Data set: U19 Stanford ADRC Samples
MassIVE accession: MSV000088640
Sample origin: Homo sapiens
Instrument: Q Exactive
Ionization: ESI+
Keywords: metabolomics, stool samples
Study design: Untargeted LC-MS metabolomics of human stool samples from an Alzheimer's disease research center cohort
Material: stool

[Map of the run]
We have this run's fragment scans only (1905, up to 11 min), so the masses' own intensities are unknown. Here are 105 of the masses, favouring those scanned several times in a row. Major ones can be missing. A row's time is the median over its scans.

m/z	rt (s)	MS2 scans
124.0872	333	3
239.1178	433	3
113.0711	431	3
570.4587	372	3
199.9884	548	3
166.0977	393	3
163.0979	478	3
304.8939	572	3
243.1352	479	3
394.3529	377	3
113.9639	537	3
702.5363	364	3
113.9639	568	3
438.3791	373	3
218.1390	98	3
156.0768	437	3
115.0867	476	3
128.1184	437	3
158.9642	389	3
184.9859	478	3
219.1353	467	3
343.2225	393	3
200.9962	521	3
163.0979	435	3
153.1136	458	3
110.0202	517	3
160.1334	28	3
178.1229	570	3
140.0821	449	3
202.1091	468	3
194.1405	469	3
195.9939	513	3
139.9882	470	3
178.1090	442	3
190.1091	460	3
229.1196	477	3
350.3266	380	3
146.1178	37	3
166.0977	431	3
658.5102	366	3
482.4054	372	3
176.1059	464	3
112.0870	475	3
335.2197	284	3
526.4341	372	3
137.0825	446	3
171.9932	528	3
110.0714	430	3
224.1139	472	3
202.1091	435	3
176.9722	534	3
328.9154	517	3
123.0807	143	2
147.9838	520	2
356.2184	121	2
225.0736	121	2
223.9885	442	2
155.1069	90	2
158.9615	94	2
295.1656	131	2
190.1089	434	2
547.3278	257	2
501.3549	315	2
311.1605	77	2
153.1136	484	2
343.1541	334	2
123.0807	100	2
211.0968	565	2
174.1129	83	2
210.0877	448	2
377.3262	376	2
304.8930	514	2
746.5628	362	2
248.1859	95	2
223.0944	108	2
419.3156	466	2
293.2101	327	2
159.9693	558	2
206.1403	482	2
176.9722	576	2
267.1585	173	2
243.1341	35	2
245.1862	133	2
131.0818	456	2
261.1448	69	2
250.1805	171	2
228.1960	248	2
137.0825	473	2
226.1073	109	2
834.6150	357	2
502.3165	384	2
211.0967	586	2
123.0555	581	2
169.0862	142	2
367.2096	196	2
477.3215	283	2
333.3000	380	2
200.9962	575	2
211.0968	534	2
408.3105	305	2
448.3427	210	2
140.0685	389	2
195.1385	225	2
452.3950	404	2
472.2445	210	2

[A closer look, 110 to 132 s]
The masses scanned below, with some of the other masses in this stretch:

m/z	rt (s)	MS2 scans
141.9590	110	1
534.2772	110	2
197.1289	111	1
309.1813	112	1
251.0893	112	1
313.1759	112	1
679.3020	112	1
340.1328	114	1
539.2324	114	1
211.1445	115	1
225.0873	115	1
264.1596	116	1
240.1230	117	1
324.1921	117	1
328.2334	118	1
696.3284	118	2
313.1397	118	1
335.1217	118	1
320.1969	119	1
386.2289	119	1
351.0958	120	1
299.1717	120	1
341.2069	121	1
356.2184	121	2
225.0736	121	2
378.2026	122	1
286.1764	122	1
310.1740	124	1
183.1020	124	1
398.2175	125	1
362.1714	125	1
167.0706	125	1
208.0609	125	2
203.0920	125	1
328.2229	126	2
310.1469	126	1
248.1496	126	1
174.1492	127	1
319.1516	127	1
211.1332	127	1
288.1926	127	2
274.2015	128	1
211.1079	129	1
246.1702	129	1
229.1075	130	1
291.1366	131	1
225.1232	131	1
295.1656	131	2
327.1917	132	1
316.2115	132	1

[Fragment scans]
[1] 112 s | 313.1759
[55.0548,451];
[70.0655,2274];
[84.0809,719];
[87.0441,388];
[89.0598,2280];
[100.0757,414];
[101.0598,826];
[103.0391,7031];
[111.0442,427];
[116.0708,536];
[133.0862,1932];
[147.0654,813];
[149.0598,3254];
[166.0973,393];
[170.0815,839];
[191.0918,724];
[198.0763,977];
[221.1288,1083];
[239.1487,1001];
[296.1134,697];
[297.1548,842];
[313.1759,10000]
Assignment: By mass alone: 170.0815 C8H12NO3+, 166.0973 C8H12N3O+, 133.0862 C6H13O3+, 116.0708 C5H10NO2+, 111.0442 C6H7O2+, 103.0391 C4H7O3+, 101.0598 C5H9O2+, 100.0757 C5H10NO+, 89.0598 C4H9O2+, 87.0441 C4H7O2+, 84.0809 C5H10N+, 70.0655 C4H8N+, 55.0548 C4H7+. Formula candidates: C15H25N2O5+, score 0.40. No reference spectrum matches.

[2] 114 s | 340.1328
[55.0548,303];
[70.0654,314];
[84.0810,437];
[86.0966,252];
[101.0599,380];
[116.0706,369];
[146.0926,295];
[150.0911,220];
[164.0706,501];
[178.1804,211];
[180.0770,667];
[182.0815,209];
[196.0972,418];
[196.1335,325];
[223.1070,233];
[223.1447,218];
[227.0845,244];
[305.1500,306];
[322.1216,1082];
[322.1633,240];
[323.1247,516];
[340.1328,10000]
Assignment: C15H22N3O4S+; most likely C15H21N3O4S as [M+H]+. No structure assigned. (p = 0.86).
Peak assignments: 55.0548 C4H7+; 70.0654 C4H8N+; 84.0810 C5H10N+; 86.0966 C5H12N+; 101.0599 C5H9O2+; 116.0706 C5H10NO2+; 146.0926 C5H12N3O2+ (loss of C10H10O2S); 150.0911 C9H12NO+ (loss of C6H10N2O3S); 164.0706 C9H10NO2+ (loss of C6H12N2O2S); 180.0770 C8H10N3O2+ (loss of C7H12O2S); 196.0972 C10H14NO3+ (loss of C5H8N2OS); 196.1335 C11H18NO2+ (loss of C4H4N2O2S); 223.1447 C12H19N2O2+ (loss of C3H3NO2S); 227.0845 C10H15N2O2S+ (loss of C5H7NO2); 322.1216 C15H20N3O3S+ (loss of H2O); 340.1328 C15H22N3O4S+ precursor
Structure candidates for C15H21N3O4S [M+H]+, most likely first: Panipenem, CC(=N)N1CCC(SC2=C(C(=O)O)N3C(=O)C(C(C)O)C3C2)C1 0.47; CCN(CC)S(=O)(=O)c1ccc2c(c1)nc(CCC(=O)O)n2C 0.04; none of these 0.49

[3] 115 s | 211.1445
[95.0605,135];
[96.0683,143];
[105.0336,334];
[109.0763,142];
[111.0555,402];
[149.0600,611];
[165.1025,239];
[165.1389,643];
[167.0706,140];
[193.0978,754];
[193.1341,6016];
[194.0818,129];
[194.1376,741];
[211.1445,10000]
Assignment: The ion is C11H19N2O2+. (p = 1.00).
Peak assignments: 105.0336 C7H5O+; 111.0555 C5H7N2O+ (loss of C6H12O); 165.1389 C10H17N2+ (loss of CH2O2); 193.1341 C11H17N2O+ (loss of H2O); 211.1445 C11H19N2O2+ precursor

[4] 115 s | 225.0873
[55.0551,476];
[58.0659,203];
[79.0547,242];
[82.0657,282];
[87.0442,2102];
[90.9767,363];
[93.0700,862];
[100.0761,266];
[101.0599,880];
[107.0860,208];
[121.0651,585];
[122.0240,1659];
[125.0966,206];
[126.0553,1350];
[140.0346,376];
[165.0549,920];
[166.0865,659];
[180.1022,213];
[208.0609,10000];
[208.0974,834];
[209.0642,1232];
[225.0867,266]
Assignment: The ion is C10H13N2O4+. (p = 1.00).
Peak assignments: 55.0551 C4H7+ (loss of C6H6N2O4); 87.0442 C4H7O2+ (loss of C6H6N2O2); 93.0700 C7H9+ (loss of C3H4N2O4); 101.0599 C5H9O2+ (loss of C5H4N2O2); 121.0651 C8H9O+ (loss of C2H4N2O3); 122.0240 C6H4NO2+ (loss of C4H9NO2); 126.0553 C6H8NO2+ (loss of C4H5NO2); 165.0549 C9H9O3+ (loss of CH4N2O); 166.0865 C9H12NO2+ (loss of CHNO2); 208.0609 C10H10NO4+ (loss of NH3); 225.0867 C10H13N2O4+ precursor
Structure candidates for C10H12N2O4 [M+H]+, most likely first: 4-[(2-oxo-1H-pyridine-3-carbonyl)amino]butanoic acid, O=C(O)CCCNC(=O)c1ccc[nH]c1=O 0.34; none of these 0.66

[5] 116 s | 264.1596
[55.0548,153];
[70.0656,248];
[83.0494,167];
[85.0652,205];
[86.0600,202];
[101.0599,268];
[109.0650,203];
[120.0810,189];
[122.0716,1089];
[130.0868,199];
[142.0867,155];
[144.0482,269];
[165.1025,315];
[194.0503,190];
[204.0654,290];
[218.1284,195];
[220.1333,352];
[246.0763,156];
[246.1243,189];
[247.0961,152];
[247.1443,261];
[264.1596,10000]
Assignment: C15H22NO3+; most likely C15H21NO3 as [M+H]+. No structure assigned.

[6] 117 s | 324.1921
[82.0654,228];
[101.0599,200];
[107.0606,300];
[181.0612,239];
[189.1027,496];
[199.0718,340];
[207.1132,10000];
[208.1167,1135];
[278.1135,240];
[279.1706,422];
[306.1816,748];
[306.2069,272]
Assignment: Tentative composition C16H26N3O4+. (p = 0.79).
Peak assignments: 189.1027 C11H13N2O+ (loss of C5H13NO3); 207.1132 C11H15N2O2+ (loss of C5H11NO2); 279.1706 C15H23N2O3+ (loss of CH3NO); 306.1816 C16H24N3O3+ (loss of H2O)

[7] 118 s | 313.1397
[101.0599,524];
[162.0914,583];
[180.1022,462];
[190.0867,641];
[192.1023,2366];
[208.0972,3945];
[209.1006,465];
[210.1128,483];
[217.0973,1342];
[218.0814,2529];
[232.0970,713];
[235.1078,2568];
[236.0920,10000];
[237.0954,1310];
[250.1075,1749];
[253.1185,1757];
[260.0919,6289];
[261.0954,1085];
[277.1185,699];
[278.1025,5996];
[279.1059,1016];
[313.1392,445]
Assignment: C14H21N2O6+; most likely C14H20N2O6 as [M+H]+. No structure assigned. (p = 0.85).
Peak assignments: 101.0599 C5H9O2+; 162.0914 C10H12NO+ (loss of C4H9NO5); 180.1022 C10H14NO2+ (loss of C4H7NO4); 190.0867 C11H12NO2+ (loss of C3H9NO4); 192.1023 C11H14NO2+ (loss of C3H7NO4); 208.0972 C11H14NO3+ (loss of C3H7NO3); 210.1128 C11H16NO3+ (loss of C3H5NO3); 217.0973 C12H13N2O2+; 218.0814 C12H12NO3+; 232.0970 C13H14NO3+; 235.1078 C12H15N2O3+ (loss of C2H6O3); 236.0920 C12H14NO4+ (loss of C2H7NO2); 250.1075 C13H16NO4+ (loss of CH5NO2); 253.1185 C12H17N2O4+ (loss of C2H4O2); 260.0919 C14H14NO4+ (loss of 2 H2O + NH3); 277.1185 C14H17N2O4+ (loss of 2 H2O); 278.1025 C14H16NO5+ (loss of H2O + NH3); 313.1392 C14H21N2O6+ precursor

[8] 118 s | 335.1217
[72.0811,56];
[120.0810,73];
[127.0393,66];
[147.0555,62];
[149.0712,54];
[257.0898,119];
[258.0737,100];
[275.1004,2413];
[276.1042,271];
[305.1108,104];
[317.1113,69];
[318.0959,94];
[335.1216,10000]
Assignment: Elutes with scan 7, and together they fit one molecule, C14H20N2O6, as [M+H]+ there and [M+Na]+ here. That would make the ion C14H20N2NaO6+.
Peak assignments: 257.0898 C12H14N2NaO3+ (loss of C2H6O3); 258.0737 C12H13NNaO4+ (loss of C2H7NO2); 275.1004 C12H16N2NaO4+ (loss of C2H4O2); 305.1108 C13H18N2NaO5+ (loss of CH2O); 335.1216 C14H20N2NaO6+ precursor
Structure candidates for C14H20N2O6 [M+Na]+, most likely first: 4,6-bis(2,3-dihydroxypropyl)benzene-1,3-dicarboxamide, NC(=O)c1cc(C(N)=O)c(CC(O)CO)cc1CC(O)CO 0.07; 2,4-bis(2,3-dihydroxypropyl)benzene-1,3-dicarboxamide, NC(=O)c1ccc(CC(O)CO)c(C(N)=O)c1CC(O)CO 0.03; none of these 0.90

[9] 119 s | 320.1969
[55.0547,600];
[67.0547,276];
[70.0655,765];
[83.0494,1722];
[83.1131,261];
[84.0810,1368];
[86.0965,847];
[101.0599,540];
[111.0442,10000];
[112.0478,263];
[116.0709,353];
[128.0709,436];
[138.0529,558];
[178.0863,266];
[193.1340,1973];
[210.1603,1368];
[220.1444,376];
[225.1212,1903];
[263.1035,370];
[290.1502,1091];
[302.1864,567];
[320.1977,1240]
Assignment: Tentative composition C17H26N3O3+. (p = 0.65).
Peak assignments: 55.0547 C4H7+; 70.0655 C4H8N+; 83.0494 C5H7O+; 84.0810 C5H10N+; 86.0965 C5H12N+; 101.0599 C5H9O2+; 111.0442 C6H7O2+; 128.0709 C6H10NO2+ (loss of C11H16N2O); 193.1340 C11H17N2O+ (loss of C6H9NO2); 210.1603 C11H20N3O+ (loss of C6H6O2); 290.1502 C15H20N3O3+ (loss of C2H6); 302.1864 C17H24N3O2+ (loss of H2O); 320.1977 C17H26N3O3+ precursor

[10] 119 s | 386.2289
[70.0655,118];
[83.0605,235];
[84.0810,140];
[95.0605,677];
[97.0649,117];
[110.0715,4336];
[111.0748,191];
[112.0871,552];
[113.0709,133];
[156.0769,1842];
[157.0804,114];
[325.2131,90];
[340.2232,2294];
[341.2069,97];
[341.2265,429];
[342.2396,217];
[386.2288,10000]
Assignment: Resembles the [M+H]+ spectrum of a known compound (CCCCCC(C)NC(Cc1cnc[nH]1)C(=O)O, m/z 254.1863); the precursor differs by +C5H8O4. Formula C18H31N3O6, [M+H]+. The scaffold is a hypothesis.
Peak assignments: 83.0605 C4H7N2+; 95.0605 C5H7N2+; 110.0715 C5H8N3+; 112.0871 C5H10N3+; 156.0769 C6H10N3O2+; 340.2232 C17H30N3O4+ (loss of CH2O2); 342.2396 C17H32N3O4+ (loss of CO2); 386.2288 C18H32N3O6+ precursor

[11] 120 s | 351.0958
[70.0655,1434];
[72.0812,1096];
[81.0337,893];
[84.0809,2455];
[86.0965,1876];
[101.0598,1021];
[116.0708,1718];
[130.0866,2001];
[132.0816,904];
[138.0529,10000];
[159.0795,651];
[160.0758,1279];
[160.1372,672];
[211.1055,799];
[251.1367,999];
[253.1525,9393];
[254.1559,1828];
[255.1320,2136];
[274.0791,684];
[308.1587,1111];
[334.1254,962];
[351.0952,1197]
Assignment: Comes out with scan 7, and the two masses fit one molecule, C14H20N2O6, as [M+H]+ there and [M+K]+ here. From this scan alone: By mass alone: 132.0816 C9H10N+, 130.0866 C6H12NO2+, 116.0708 C5H10NO2+, 101.0598 C5H9O2+, 86.0965 C5H12N+, 84.0809 C5H10N+, 81.0337 C5H5O+, 72.0812 C4H10N+, 70.0655 C4H8N+. No confident formula. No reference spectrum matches.

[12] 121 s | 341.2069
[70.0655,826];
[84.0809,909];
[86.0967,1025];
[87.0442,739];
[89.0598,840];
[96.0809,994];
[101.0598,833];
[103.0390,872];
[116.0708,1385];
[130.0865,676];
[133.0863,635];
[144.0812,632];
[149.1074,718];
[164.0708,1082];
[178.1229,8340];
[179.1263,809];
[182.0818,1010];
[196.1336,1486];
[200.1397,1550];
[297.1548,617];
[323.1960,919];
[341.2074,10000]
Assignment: C17H29N2O5+; most likely C17H28N2O5 as [M+H]+. No structure assigned. (p = 0.75).
Peak assignments: 70.0655 C4H8N+; 84.0809 C5H10N+; 86.0967 C5H12N+; 87.0442 C4H7O2+; 96.0809 C6H10N+; 101.0598 C5H9O2+; 103.0390 C4H7O3+; 116.0708 C5H10NO2+; 130.0865 C6H12NO2+; 144.0812 C10H10N+; 149.1074 C9H13N2+ (loss of C8H16O5); 164.0708 C9H10NO2+ (loss of C8H19NO3); 178.1229 C11H16NO+ (loss of C6H13NO4); 182.0818 C9H12NO3+ (loss of C8H17NO2); 196.1336 C11H18NO2+ (loss of C6H11NO3); 323.1960 C17H27N2O4+ (loss of H2O); 341.2074 C17H29N2O5+ precursor
Structure candidates for C17H28N2O5 [M+H]+, most likely first: Perindoprilat, CCCC(NC(C)C(=O)N1C(C(=O)O)CC2CCCCC21)C(=O)O 0.17; none of these 0.83

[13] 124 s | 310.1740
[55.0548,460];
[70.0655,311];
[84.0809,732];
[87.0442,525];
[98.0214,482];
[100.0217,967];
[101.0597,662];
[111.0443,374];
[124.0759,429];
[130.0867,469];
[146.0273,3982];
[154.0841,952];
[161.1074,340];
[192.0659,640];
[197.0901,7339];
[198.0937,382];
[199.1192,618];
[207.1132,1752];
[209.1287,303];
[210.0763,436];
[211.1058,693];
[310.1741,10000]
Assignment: C13H25N3NaO4+; most likely C13H25N3O4 as [M+Na]+. No structure assigned. (p = 0.75).
Peak assignments: 55.0548 C4H7+; 70.0655 C4H8N+; 84.0809 C5H10N+; 87.0442 C4H7O2+; 98.0214 C2H5NNaO2+; 101.0597 C5H9O2+; 111.0443 C6H7O2+ (loss of C7H18N3NaO2); 124.0759 C7H10NO+ (loss of C6H15N2NaO3); 130.0867 C6H12NO2+ (loss of C7H13N2NaO2); 154.0841 C6H13NNaO2+ (loss of C7H12N2O2); 161.1074 C10H13N2+; 197.0901 C7H14N2NaO3+ (loss of C6H11NO); 207.1132 C11H15N2O2+; 209.1287 C11H17N2O2+; 211.1058 C8H16N2NaO3+ (loss of C5H9NO); 310.1741 C13H25N3NaO4+ precursor

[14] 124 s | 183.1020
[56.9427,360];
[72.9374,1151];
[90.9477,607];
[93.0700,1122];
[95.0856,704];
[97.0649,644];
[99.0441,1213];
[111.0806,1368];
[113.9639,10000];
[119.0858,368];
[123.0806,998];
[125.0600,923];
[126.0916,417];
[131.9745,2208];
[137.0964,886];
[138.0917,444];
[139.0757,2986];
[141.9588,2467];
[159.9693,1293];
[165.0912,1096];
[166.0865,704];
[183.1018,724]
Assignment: Likely inorganic or metal-containing ion. (p = 0.80)

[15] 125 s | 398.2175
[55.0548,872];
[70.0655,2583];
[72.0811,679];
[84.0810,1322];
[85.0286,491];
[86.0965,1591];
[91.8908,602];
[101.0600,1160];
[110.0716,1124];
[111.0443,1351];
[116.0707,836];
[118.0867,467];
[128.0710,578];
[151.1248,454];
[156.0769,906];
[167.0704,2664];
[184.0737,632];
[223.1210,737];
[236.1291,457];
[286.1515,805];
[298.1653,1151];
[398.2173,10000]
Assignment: By mass alone: 156.0769 C6H10N3O2+, 128.0710 C6H10NO2+, 118.0867 C5H12NO2+, 116.0707 C5H10NO2+, 111.0443 C6H7O2+, 110.0716 C5H8N3+, 101.0600 C5H9O2+, 86.0965 C5H12N+, 85.0286 C4H5O2+, 84.0810 C5H10N+, 72.0811 C4H10N+, 70.0655 C4H8N+, 55.0548 C4H7+. No confident formula. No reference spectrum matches.

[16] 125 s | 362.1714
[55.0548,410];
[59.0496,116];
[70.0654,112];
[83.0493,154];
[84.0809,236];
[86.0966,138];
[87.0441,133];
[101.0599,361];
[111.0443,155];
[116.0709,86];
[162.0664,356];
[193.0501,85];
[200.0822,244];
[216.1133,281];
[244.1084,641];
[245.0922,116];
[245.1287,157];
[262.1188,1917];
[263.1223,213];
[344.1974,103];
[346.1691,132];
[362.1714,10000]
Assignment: Losses from the precursor: C6H10O4 to 216.1133. Formula candidates: C18H24N3O5+, score 0.81. If right, neutral C18H23N3O5, [M+H]+. Under C18H24N3O5+: peaks explained: 262.1188 C13H16N3O3+, 245.1287 C14H17N2O2+, 245.0922 C13H13N2O3+, 244.1084 C13H14N3O2+, 216.1133 C12H14N3O+, 200.0822 C11H10N3O+, 193.0501 C10H9O4+, 162.0664 C8H8N3O+, 116.0709 C5H10NO2+, 111.0443 C6H7O2+, 101.0599 C5H9O2+, 87.0441 C4H7O2+, 86.0966 C5H12N+, 84.0809 C5H10N+, 83.0493 C5H7O+, 70.0654 C4H8N+, 59.0496 C3H7O+, 55.0548 C4H7+. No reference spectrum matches.

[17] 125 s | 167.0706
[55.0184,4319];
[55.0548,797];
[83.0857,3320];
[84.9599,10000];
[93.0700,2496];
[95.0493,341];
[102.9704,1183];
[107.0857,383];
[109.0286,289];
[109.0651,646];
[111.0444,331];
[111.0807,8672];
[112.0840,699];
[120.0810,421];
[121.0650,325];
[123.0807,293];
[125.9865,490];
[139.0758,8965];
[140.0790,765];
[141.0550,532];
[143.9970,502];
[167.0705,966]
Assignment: The ion is C9H11O3+. (p = 1.00).
Peak assignments: 55.0184 C3H3O+ (loss of C6H8O2); 55.0548 C4H7+ (loss of C5H4O3); 83.0857 C6H11+ (loss of C3O3); 93.0700 C7H9+ (loss of C2H2O3); 109.0651 C7H9O+ (loss of C2H2O2); 111.0807 C7H11O+ (loss of C2O2); 139.0758 C8H11O2+ (loss of CO); 141.0550 C7H9O3+ (loss of C2H2); 167.0705 C9H11O3+ precursor

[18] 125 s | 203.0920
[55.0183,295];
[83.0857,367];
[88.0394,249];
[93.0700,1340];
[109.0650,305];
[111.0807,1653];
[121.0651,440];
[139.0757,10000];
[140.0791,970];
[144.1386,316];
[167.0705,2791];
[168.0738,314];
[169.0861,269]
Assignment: C9H15O5+; most likely C9H14O5 as [M+H]+. No structure assigned. (p = 0.89).
Peak assignments: 93.0700 C7H9+ (loss of C2H6O5); 111.0807 C7H11O+ (loss of C2H4O4); 121.0651 C8H9O+; 139.0757 C8H11O2+ (loss of CH2O2 + H2O); 167.0705 C9H11O3+ (loss of 2 H2O)

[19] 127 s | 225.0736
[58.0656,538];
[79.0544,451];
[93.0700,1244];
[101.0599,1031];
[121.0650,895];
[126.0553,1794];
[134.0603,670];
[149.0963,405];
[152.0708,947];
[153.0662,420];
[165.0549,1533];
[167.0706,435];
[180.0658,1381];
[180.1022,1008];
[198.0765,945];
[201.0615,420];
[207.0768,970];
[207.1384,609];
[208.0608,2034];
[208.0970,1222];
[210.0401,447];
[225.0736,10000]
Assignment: Appears at about the same time as scan 18, and together they fit one molecule, C9H14O5, as [M+H]+ there and [M+Na]+ here. The ion is then C9H14NaO5+.

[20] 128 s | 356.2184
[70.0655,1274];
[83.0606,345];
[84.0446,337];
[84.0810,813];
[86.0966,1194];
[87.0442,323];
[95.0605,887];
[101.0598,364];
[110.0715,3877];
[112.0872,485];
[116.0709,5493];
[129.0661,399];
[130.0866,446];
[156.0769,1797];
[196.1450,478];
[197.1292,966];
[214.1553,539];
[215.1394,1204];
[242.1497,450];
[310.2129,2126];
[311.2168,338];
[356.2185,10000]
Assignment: Tentative composition C17H30N3O5+. This scan alone may not settle the call. (p = 0.79).
Peak assignments: 70.0655 C4H8N+; 83.0606 C4H7N2+; 84.0446 C4H6NO+; 84.0810 C5H10N+; 86.0966 C5H12N+; 87.0442 C4H7O2+; 95.0605 C5H7N2+; 101.0598 C5H9O2+; 110.0715 C5H8N3+; 112.0872 C5H10N3+; 116.0709 C5H10NO2+; 129.0661 C5H9N2O2+; 130.0866 C6H12NO2+; 156.0769 C6H10N3O2+; 196.1450 C10H18N3O+ (loss of C7H12O4); 197.1292 C10H17N2O2+ (loss of C7H13NO3); 214.1553 C10H20N3O2+ (loss of C7H10O3); 215.1394 C10H19N2O3+ (loss of C7H11NO2); 242.1497 C11H20N3O3+ (loss of C6H10O2); 310.2129 C16H28N3O3+ (loss of CH2O2); 356.2185 C17H30N3O5+ precursor

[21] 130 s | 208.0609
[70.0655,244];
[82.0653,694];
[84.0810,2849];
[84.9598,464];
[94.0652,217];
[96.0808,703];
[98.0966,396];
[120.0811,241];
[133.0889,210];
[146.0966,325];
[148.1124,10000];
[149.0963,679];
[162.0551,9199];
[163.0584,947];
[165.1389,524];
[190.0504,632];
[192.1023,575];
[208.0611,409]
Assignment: The ion is C10H10NO4+. This scan alone may not settle the call.

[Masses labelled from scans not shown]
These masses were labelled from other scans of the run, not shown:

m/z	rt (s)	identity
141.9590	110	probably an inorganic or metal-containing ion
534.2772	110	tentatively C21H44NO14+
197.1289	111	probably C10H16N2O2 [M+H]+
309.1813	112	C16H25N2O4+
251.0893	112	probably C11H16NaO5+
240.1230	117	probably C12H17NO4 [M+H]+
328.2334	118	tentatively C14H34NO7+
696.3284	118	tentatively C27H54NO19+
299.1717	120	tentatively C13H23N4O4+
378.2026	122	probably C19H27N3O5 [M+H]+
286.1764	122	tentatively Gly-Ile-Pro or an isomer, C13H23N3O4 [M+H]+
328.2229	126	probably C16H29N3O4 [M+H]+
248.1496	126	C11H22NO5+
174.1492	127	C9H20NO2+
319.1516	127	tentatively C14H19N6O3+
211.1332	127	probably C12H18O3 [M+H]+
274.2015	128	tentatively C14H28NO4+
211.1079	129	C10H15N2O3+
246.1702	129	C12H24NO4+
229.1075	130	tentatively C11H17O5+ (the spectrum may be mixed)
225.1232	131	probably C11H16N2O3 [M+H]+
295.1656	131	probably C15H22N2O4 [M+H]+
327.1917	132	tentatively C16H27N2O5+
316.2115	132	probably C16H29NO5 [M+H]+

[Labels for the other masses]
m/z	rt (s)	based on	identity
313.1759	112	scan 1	unknown
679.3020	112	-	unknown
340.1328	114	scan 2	probably C15H21N3O4S [M+H]+
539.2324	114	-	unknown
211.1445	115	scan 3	C11H19N2O2+
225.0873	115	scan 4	C10H13N2O4+
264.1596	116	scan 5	probably C15H21NO3 [M+H]+
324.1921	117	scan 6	tentatively C16H26N3O4+
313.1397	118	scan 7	probably C14H20N2O6 [M+H]+
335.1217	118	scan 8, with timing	probably [M+Na]+ of the molecule that gives 313.1397 (C14H20N2O6)
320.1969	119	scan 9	tentatively C17H26N3O3+
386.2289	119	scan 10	probably C18H31N3O6 [M+H]+
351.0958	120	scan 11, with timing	probably [M+K]+ of the molecule that gives 313.1397 (C14H20N2O6)
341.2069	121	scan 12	probably C17H28N2O5 [M+H]+
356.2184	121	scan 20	tentatively C17H30N3O5+
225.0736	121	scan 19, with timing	probably [M+Na]+ of the molecule that gives 203.0920 (C9H14O5)
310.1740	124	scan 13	probably C13H25N3O4 [M+Na]+
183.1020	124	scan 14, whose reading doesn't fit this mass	unknown
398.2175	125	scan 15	unknown
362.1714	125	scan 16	unknown
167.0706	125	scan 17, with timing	probably [M+H-2H2O]+ of the molecule that gives 203.0920 (C9H14O5)
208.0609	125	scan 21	probably C10H10NO4+
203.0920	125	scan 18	probably C9H14O5 [M+H]+
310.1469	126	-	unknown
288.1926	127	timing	probably [M+H]+ of the molecule that gives 310.1740 (C13H25N3O4)
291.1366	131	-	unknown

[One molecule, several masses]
- At 118 s, 3 masses probably come from one molecule, C14H20N2O6: 313.1397 [M+H]+, 335.1217 [M+Na]+ and 351.0958 [M+K]+.
- At 124 s, 2 masses probably come from one molecule, C13H25N3O4: 310.1740 [M+Na]+ and 288.1926 [M+H]+.
- At 125 s, 3 masses probably come from one molecule, C9H14O5: 203.0920 [M+H]+, 225.0736 [M+Na]+ and 167.0706 [M+H-2H2O]+.